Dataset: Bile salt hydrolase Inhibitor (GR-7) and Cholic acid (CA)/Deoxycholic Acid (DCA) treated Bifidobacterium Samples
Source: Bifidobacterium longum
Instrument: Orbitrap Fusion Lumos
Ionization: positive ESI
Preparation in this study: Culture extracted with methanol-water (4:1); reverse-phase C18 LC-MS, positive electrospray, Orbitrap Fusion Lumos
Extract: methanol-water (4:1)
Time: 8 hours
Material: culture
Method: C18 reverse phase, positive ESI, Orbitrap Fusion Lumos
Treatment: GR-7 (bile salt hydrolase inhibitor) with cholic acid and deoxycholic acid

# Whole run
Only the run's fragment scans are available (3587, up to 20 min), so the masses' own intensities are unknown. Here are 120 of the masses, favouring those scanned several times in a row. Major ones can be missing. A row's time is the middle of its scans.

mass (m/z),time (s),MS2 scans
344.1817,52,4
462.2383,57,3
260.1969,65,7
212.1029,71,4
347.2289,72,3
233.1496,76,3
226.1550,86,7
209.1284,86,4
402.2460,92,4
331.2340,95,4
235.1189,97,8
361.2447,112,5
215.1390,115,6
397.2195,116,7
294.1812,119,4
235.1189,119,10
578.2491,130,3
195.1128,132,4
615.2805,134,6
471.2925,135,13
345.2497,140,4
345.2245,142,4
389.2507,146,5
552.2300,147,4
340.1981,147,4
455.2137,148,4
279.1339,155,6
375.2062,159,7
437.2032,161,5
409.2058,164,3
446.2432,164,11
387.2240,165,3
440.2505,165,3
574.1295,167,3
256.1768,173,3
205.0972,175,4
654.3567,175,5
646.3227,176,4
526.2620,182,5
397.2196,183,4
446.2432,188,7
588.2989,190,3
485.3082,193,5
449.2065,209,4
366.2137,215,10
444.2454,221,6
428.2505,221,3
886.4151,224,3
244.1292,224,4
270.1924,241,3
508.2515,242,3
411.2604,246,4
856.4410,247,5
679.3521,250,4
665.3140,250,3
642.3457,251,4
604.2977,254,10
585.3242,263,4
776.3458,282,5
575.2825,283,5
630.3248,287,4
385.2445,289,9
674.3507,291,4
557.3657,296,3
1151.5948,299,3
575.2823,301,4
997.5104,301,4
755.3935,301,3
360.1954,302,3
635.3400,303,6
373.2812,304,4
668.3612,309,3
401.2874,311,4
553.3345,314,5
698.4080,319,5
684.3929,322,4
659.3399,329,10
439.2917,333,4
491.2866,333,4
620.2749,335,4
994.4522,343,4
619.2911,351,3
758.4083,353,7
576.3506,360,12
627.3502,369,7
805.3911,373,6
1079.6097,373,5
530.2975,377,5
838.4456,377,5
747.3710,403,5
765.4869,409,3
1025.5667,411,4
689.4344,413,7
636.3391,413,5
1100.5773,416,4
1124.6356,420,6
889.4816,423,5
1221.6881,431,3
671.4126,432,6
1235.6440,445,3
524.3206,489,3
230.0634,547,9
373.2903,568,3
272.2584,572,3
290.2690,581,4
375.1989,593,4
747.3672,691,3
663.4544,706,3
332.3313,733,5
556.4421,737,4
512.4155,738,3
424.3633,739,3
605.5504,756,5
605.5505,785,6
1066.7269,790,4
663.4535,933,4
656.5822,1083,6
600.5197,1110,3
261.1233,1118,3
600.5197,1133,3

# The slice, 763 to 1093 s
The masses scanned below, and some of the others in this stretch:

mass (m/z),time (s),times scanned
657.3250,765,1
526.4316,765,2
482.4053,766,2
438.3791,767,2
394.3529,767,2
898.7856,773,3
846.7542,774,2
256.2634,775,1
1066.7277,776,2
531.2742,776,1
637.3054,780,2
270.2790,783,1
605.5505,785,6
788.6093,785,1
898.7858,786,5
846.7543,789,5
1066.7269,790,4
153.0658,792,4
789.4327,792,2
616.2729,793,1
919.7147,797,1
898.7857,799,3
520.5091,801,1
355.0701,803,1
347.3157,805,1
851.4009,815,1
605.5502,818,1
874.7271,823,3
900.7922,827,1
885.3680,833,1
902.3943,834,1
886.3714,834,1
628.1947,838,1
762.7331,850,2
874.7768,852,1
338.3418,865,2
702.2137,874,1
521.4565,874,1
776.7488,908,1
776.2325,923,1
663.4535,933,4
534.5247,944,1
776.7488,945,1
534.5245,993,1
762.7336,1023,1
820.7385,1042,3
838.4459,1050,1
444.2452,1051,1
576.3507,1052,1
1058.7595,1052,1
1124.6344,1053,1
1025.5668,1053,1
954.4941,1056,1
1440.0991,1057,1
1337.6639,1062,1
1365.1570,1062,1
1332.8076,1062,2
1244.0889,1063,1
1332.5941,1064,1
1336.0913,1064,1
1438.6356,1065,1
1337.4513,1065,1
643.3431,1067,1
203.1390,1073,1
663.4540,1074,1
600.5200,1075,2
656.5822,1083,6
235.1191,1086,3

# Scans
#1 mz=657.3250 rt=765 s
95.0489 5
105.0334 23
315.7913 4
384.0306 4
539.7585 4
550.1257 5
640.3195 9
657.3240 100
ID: Small ions: 95.0489 C6H7O+. Formula candidates: C29H54O14P+, score 0.34. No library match.

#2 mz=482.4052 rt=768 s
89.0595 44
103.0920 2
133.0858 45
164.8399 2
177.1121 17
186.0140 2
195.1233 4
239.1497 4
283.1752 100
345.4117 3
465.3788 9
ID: Likely formula C25H52O7 ([M+NH4]+, ion C25H56NO7+). Estimated probability 0.91.
Candidates for C25H52O7 [M+NH4]+, with the chance of each:
- CCCCCCCCCCCCCOCCOCCOCCOCCOCCOCCO: 0.28
- CCCCCCCCCCCC(C)OCCOCCOCCOCCOCCOCCO (in silico): 0.06
- other: 0.66
Fragment ions:
- 283.1752 C12H27O7+
- 465.3788 C25H53O7+ (NH3 lost)

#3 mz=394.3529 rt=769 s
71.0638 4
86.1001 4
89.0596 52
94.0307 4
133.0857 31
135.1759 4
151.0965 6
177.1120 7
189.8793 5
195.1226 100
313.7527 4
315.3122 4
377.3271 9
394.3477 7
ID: Likely formula C21H44O5 ([M+NH4]+, ion C21H48NO5+). Estimated probability 0.96.
Candidates for C21H44O5 [M+NH4]+, with the chance of each:
- 2-[2-[2-(2-tridecoxyethoxy)ethoxy]ethoxy]ethanol, CCCCCCCCCCCCCOCCOCCOCCOCCO: 0.13
- 2-[2-[2-(2-tridecan-7-yloxyethoxy)ethoxy]ethoxy]ethanol, CCCCCCC(CCCCCC)OCCOCCOCCOCCO: 0.06
- CCCCCCCCCCCC(C)OCCOCCOCCOCCO (in silico): 0.04
- other: 0.77
Fragment ions:
- 151.0965 C6H15O4+
- 195.1226 C8H19O5+
- 394.3477 C21H48NO5+ (precursor)

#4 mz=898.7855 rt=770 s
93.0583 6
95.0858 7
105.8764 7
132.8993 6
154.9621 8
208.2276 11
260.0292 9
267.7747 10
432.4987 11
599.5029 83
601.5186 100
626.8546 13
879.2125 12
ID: [M+NH4]+ of TG 54:5, C57H100O6 (rule-based lipid annotation). Sum composition; the individual chains are not resolved.
Fragment ions:
- 95.0858 C7H11+
- 599.5029 C39H67O4+
- 601.5186 C39H69O4+

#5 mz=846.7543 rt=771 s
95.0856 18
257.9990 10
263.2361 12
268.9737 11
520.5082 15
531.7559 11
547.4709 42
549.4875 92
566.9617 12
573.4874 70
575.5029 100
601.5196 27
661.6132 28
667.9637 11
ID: triacylglycerol; TG 50:3; C53H96O6; [M+NH4]+. Only the total of carbons and double bonds is known.
Fragment ions:
- 95.0856 C7H11+
- 263.2361 C18H31O+
- 520.5082 C34H66NO2+
- 547.4709 C35H63O4+
- 549.4875 C35H65O4+
- 573.4874 C37H65O4+
- 575.5029 C37H67O4+
- 601.5196 C39H69O4+
- 661.6132 C43H81O4+

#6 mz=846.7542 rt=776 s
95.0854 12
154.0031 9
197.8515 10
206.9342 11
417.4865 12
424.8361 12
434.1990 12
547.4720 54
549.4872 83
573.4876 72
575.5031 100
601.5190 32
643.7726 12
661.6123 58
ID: [M+NH4]+ of TG 50:3, C53H96O6 (rule-based lipid annotation). Sum composition; the individual chains are not resolved.
Fragment ions:
- 95.0854 C7H11+
- 547.4720 C35H63O4+
- 549.4872 C35H65O4+
- 573.4876 C37H65O4+
- 575.5031 C37H67O4+
- 601.5190 C39H69O4+
- 661.6123 C43H81O4+

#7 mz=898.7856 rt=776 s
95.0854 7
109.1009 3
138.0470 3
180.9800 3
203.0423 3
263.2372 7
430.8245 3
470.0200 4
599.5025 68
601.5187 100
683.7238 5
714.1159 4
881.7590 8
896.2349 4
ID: [M+NH4]+ of TG 54:5, C57H100O6 (rule-based lipid annotation). Only the total of carbons and double bonds is known.
Fragment ions:
- 95.0854 C7H11+
- 263.2372 C18H31O+
- 599.5025 C39H67O4+
- 601.5187 C39H69O4+
- 881.7590 C57H101O6+ (NH3 lost)

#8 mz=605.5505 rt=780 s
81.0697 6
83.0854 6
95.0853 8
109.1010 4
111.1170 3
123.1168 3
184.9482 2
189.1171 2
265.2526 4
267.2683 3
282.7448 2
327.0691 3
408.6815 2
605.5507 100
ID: Ion formula C39H73O4+; adduct and structure open. Estimated probability 0.94. Class: Glycerolipids.
Fragment ions:
- 81.0697 C6H9+
- 83.0854 C6H11+
- 95.0853 C7H11+
- 109.1010 C8H13+
- 111.1170 C8H15+
- 123.1168 C9H15+
- 265.2526 C18H33O+
- 267.2683 C18H35O+
- 605.5507 C39H73O4+ (precursor)

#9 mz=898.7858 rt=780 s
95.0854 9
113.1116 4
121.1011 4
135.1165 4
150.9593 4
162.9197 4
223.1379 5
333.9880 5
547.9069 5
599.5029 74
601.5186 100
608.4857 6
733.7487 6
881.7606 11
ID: Level 3: TG 54:5 | C57H100O6 | [M+NH4]+. Sum composition; the individual chains are not resolved.
Fragment ions:
- 95.0854 C7H11+
- 121.1011 C9H13+
- 135.1165 C10H15+
- 599.5029 C39H67O4+
- 601.5186 C39H69O4+
- 881.7606 C57H101O6+ (NH3 lost)

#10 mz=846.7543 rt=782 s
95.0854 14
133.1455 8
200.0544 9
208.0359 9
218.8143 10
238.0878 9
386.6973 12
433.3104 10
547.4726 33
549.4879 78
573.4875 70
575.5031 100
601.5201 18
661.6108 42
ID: [M+NH4]+ of TG 50:3, C53H96O6 (rule-based lipid annotation). Only the total of carbons and double bonds is known.
Fragment ions:
- 95.0854 C7H11+
- 200.0544 C8H10NO5+
- 433.3104 C30H41O2+
- 547.4726 C35H63O4+
- 549.4879 C35H65O4+
- 573.4875 C37H65O4+
- 575.5031 C37H67O4+
- 601.5201 C39H69O4+
- 661.6108 C43H81O4+

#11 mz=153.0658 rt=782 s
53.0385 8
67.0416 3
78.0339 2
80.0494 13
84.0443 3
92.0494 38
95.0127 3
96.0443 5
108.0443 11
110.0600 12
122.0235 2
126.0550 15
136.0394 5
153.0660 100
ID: [M+H]+ of C7H8N2O2; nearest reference Cn1ccc(=O)c(C(=N)O)c1, or a close isomer.
Fragment ions:
- 53.0385 C4H5+
- 78.0339 C5H4N+ (C2H5NO2 lost)
- 80.0494 C5H6N+ (C2H3NO2 lost)
- 84.0443 C4H6NO+ (C3H3NO lost)
- 92.0494 C6H6N+ (CH3NO2 lost)
- 95.0127 C5H3O2+ (C2H6N2 lost)
- 108.0443 C6H6NO+ (CH3NO lost)
- 136.0394 C7H6NO2+ (NH3 lost)
- 153.0660 C7H9N2O2+ (precursor)

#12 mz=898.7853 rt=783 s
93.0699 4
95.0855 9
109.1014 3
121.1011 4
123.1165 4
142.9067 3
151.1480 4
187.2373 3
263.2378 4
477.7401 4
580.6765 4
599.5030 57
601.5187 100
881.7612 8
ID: Lipid: TG 54:5 (C57H100O6, [M+NH4]+). Only the total of carbons and double bonds is known.
Fragment ions:
- 93.0699 C7H9+
- 95.0855 C7H11+
- 121.1011 C9H13+
- 599.5030 C39H67O4+
- 601.5187 C39H69O4+
- 881.7612 C57H101O6+ (NH3 lost)

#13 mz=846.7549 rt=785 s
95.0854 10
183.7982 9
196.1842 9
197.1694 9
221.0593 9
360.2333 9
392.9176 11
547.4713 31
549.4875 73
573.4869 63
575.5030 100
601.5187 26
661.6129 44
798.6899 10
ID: triacylglycerol; TG 50:3; C53H96O6; [M+NH4]+.
Fragment ions:
- 95.0854 C7H11+
- 547.4713 C35H63O4+
- 549.4875 C35H65O4+
- 573.4869 C37H65O4+
- 575.5030 C37H67O4+
- 601.5187 C39H69O4+
- 661.6129 C43H81O4+

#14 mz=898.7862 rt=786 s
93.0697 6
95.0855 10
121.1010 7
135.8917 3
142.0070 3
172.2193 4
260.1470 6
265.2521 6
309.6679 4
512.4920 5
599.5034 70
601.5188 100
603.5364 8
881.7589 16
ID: [M+NH4]+ of TG 54:5, C57H100O6 (rule-based lipid annotation).
Fragment ions:
- 93.0697 C7H9+
- 95.0855 C7H11+
- 121.1010 C9H13+
- 265.2521 C18H33O+
- 599.5034 C39H67O4+
- 601.5188 C39H69O4+
- 881.7589 C57H101O6+ (NH3 lost)

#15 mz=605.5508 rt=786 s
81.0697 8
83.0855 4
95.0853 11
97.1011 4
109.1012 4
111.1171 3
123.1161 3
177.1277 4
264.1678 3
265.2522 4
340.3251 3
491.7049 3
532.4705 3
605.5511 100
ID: Ion formula C39H73O4+; adduct and structure open. Estimated probability 0.93.
Fragment ions:
- 81.0697 C6H9+
- 83.0855 C6H11+
- 95.0853 C7H11+
- 97.1011 C7H13+
- 109.1012 C8H13+
- 111.1171 C8H15+
- 123.1161 C9H15+
- 177.1277 C12H17O+
- 265.2522 C18H33O+
- 605.5511 C39H73O4+ (precursor)

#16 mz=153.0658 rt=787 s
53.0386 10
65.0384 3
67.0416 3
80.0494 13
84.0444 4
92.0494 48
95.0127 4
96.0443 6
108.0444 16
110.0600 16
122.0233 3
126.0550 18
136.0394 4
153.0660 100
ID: [M+H]+ of C7H8N2O2: N1-Methyl-2-pyridone-5-carboxamide, Cn1cc(C(N)=O)ccc1=O, or an isomer much like it. Estimated probability 0.96.
Candidates for C7H8N2O2 [M+H]+, with the chance of each:
- N1-Methyl-2-pyridone-5-carboxamide, Cn1cc(C(N)=O)ccc1=O: 0.48
- other: 0.52
Fragment ions:
- 53.0386 C4H5+
- 65.0384 C5H5+ (C2H4N2O2 lost)
- 80.0494 C5H6N+ (C2H3NO2 lost)
- 84.0444 C4H6NO+ (C3H3NO lost)
- 92.0494 C6H6N+ (CH3NO2 lost)
- 95.0127 C5H3O2+ (C2H6N2 lost)
- 96.0443 C5H6NO+ (C2H3NO lost)
- 108.0444 C6H6NO+ (CH3NO lost)
- 110.0600 C6H8NO+ (HNCO lost)
- 122.0233 C6H4NO2+ (CH5N lost)
- 126.0550 C6H8NO2+ (HCN lost)
- 136.0394 C7H6NO2+ (NH3 lost)
- 153.0660 C7H9N2O2+ (precursor)

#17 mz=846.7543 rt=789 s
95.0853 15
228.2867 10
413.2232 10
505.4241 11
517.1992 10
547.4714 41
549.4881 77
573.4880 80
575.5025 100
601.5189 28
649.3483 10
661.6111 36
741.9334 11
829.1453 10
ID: Lipid: TG 50:3 (C53H96O6, [M+NH4]+). Only the total of carbons and double bonds is known.
Fragment ions:
- 95.0853 C7H11+
- 505.4241 C32H57O4+
- 547.4714 C35H63O4+
- 549.4881 C35H65O4+
- 573.4880 C37H65O4+
- 575.5025 C37H67O4+
- 601.5189 C39H69O4+
- 661.6111 C43H81O4+

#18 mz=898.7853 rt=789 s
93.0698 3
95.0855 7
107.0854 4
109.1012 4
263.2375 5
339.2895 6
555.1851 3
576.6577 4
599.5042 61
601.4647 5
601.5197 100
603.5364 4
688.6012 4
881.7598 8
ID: triacylglycerol; TG 54:5; C57H100O6; [M+NH4]+.
Fragment ions:
- 95.0855 C7H11+
- 109.1012 C8H13+
- 263.2375 C18H31O+
- 339.2895 C21H39O3+
- 599.5042 C39H67O4+
- 601.5197 C39H69O4+
- 881.7598 C57H101O6+ (NH3 lost)

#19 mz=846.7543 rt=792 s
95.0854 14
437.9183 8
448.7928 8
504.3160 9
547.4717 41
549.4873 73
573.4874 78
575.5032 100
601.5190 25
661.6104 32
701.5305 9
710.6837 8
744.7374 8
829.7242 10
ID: [M+NH4]+ of TG 50:3, C53H96O6 (rule-based lipid annotation).
Fragment ions:
- 95.0854 C7H11+
- 547.4717 C35H63O4+
- 549.4873 C35H65O4+
- 573.4874 C37H65O4+
- 575.5032 C37H67O4+
- 601.5190 C39H69O4+

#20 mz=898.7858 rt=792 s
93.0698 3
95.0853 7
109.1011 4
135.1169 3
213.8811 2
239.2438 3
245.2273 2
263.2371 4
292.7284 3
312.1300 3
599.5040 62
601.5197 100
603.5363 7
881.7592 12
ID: triacylglycerol; TG 54:5; C57H100O6; [M+NH4]+. Only the total of carbons and double bonds is known.
Fragment ions:
- 95.0853 C7H11+
- 109.1011 C8H13+
- 263.2371 C18H31O+
- 599.5040 C39H67O4+
- 601.5197 C39H69O4+
- 881.7592 C57H101O6+ (NH3 lost)

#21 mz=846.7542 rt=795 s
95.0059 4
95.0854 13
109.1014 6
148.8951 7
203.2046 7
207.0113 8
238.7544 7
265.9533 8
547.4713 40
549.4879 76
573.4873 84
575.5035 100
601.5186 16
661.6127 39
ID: Level 3: TG 50:3 | C53H96O6 | [M+NH4]+.
Fragment ions:
- 95.0854 C7H11+
- 109.1014 C8H13+
- 547.4713 C35H63O4+
- 549.4879 C35H65O4+
- 573.4873 C37H65O4+
- 575.5035 C37H67O4+
- 601.5186 C39H69O4+
- 661.6127 C43H81O4+

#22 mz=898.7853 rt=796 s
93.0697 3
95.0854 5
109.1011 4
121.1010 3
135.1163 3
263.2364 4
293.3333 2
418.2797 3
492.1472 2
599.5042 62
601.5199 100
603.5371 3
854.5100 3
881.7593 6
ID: [M+NH4]+ of TG 54:5, C57H100O6 (rule-based lipid annotation).
Fragment ions:
- 95.0854 C7H11+
- 109.1011 C8H13+
- 263.2364 C18H31O+
- 599.5042 C39H67O4+
- 601.5199 C39H69O4+
- 881.7593 C57H101O6+ (NH3 lost)

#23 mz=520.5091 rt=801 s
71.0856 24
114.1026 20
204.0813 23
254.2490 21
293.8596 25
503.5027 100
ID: Small ions: 114.1026 C5H12N3+, 71.0856 C5H11+. No formula scored well. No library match.

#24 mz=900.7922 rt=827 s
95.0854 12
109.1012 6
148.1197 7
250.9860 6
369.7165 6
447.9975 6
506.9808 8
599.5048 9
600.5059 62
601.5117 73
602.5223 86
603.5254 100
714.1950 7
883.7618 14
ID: Ion formula C57H104NO6+; adduct and structure open. What was isolated is the M+2 isotope of that ion.

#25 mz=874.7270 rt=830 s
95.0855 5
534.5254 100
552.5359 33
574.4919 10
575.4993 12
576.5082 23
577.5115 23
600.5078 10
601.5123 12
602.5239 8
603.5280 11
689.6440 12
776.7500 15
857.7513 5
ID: Losses from the precursor: H3PO4 to 776.7500. Small ions: 95.0855 C7H11+. No formula scored well. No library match.

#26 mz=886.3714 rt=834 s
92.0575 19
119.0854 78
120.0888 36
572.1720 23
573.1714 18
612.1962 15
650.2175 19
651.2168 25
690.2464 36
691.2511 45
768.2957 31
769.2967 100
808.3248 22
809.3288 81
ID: Tentatively CC(C)(c1ccccc1)c1ccc(OP2(=O)OCC3(CO2)COP(=O)(Oc2ccc(C(C)(C)c4ccccc4)cc2C(C)(C)c2ccccc2)OC3)c(C(C)(C)c2ccccc2)c1 (C53H58O8P2, [M+H]+). What was isolated is the M+1 isotope of that ion. Estimated probability 0.64.

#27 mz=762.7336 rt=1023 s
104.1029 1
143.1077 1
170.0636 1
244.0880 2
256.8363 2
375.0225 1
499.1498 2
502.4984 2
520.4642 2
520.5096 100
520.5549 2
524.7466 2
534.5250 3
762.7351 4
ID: Best ion formula, uncertain: C49H96NO4+. Estimated probability 0.81.
Fragment ions:
- 520.5096 C34H66NO2+
- 762.7351 C49H96NO4+ (precursor)

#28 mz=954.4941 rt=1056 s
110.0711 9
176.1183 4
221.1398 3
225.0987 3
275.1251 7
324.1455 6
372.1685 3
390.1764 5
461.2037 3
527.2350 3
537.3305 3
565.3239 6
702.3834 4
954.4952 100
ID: Small ions: 110.0711 C5H8N3+. Commonly read as 110.0711 (histidine immonium), though other structures fit. No formula scored well. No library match.

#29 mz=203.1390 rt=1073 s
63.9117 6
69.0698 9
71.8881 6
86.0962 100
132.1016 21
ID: Likely formula C9H18N2O3 ([M+H]+, ion C9H19N2O3+). Estimated probability 0.89.
Fragment ions:
- 69.0698 C5H9+
- 86.0962 C5H12N+
- 132.1016 C6H14NO2+ (C3H5NO lost)

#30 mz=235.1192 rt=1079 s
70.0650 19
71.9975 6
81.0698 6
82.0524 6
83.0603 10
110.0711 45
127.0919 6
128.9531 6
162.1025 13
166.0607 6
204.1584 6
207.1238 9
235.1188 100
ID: Ion formula C11H15N4O2+; adduct and structure open. Estimated probability 1.00.
Fragment ions:
- 70.0650 C4H8N+
- 81.0698 C6H9+
- 83.0603 C4H7N2+
- 110.0711 C5H8N3+
- 162.1025 C9H12N3+ (C2H3NO2 lost)
- 166.0607 C7H8N3O2+ (C4H7N lost)
- 207.1238 C10H15N4O+ (CO lost)
- 235.1188 C11H15N4O2+ (precursor)

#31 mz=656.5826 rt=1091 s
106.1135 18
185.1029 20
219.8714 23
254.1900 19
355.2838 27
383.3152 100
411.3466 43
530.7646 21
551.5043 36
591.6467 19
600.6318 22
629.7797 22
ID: Likely formula C39H74O6 ([M+NH4]+, ion C39H78NO6+). Estimated probability 1.00.
Fragment ions:
- 254.1900 C18H24N+
- 355.2838 C21H39O4+
- 383.3152 C23H43O4+
- 411.3466 C25H47O4+
- 551.5043 C35H67O4+

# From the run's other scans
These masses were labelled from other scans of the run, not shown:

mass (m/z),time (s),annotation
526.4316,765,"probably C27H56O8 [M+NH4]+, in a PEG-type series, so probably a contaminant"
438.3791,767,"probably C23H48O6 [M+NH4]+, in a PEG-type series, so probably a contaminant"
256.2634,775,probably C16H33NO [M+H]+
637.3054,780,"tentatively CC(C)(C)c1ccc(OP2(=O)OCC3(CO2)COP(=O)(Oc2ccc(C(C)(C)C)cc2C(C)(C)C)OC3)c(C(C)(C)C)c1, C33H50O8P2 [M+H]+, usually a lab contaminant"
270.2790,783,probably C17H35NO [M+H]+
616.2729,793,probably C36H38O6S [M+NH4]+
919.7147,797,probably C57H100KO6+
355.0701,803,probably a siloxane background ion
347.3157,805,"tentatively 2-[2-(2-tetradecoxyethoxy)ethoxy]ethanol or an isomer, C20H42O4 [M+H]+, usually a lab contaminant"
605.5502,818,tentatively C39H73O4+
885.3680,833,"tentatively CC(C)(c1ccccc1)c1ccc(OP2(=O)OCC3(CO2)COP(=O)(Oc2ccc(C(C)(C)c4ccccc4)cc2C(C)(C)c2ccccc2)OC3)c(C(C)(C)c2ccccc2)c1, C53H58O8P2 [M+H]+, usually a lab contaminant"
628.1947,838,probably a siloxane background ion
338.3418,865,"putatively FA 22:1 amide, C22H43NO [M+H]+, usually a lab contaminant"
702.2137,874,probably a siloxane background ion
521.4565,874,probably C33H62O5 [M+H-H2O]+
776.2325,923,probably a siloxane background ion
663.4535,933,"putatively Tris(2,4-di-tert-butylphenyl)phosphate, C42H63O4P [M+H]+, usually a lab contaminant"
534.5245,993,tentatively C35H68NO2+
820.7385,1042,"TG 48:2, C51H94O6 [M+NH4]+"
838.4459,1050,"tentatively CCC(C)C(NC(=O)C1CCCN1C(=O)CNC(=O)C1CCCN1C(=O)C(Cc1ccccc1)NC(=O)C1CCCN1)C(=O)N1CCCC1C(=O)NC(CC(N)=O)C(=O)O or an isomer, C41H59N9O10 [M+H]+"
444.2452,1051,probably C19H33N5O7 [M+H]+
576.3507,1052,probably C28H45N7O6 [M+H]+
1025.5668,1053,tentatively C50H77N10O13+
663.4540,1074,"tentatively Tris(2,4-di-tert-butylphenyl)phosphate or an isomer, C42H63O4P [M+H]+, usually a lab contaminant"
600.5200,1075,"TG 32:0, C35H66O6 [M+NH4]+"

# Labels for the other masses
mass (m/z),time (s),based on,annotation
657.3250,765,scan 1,unknown
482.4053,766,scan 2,"probably C25H52O7 [M+NH4]+, in a PEG-type series, so probably a contaminant"
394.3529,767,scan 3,"probably C21H44O5 [M+NH4]+, in a PEG-type series, so probably a contaminant"
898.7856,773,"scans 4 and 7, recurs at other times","TG 54:5, C57H100O6 [M+NH4]+ (perhaps background, or a peak's tail)"
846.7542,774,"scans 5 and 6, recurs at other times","TG 50:3, C53H96O6 [M+NH4]+ (perhaps background, or a peak's tail)"
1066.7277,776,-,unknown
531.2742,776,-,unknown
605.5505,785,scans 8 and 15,C39H73O4+
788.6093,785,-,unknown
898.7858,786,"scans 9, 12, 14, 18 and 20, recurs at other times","TG 54:5, C57H100O6 [M+NH4]+ (perhaps background, or a peak's tail)"
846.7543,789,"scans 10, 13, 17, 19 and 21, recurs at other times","TG 50:3, C53H96O6 [M+NH4]+ (perhaps background, or a peak's tail)"
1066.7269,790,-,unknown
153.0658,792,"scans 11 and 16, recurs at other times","N1-Methyl-2-pyridone-5-carboxamide or an isomer, C7H8N2O2 [M+H]+ (perhaps background, or a peak's tail)"
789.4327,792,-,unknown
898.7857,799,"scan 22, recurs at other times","TG 54:5, C57H100O6 [M+NH4]+ (perhaps background, or a peak's tail)"
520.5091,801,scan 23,unknown
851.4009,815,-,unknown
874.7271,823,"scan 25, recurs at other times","unknown (perhaps background, or a peak's tail)"
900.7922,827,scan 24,perhaps an isotope peak of C57H104NO6+
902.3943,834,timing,"probably [M+NH4]+ of the molecule that gives 885.3680 (C53H58O8P2), usually a lab contaminant"
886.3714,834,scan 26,perhaps an isotope peak of C53H59O8P2+
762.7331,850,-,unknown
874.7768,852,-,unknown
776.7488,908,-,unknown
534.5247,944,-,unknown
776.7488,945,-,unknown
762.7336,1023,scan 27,tentatively C49H96NO4+
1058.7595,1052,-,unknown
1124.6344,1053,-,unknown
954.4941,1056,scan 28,unknown
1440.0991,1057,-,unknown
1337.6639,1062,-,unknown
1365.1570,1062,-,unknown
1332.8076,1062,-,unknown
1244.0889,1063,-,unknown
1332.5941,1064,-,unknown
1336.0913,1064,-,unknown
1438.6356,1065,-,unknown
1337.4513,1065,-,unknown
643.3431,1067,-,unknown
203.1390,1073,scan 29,probably C9H18N2O3 [M+H]+
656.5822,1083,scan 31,probably C39H74O6 [M+NH4]+
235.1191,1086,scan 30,C11H15N4O2+

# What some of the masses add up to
- At 833 s, 2 masses probably come from one molecule, tentatively CC(C)(c1ccccc1)c1ccc(OP2(=O)OCC3(CO2)COP(=O)(Oc2ccc(C(C)(C)c4ccccc4)cc2C(C)(C)c2ccccc2)OC3)c(C(C)(C)c2ccccc2)c1 (C53H58O8P2), usually a lab contaminant: 885.3680 [M+H]+ and 902.3943 [M+NH4]+.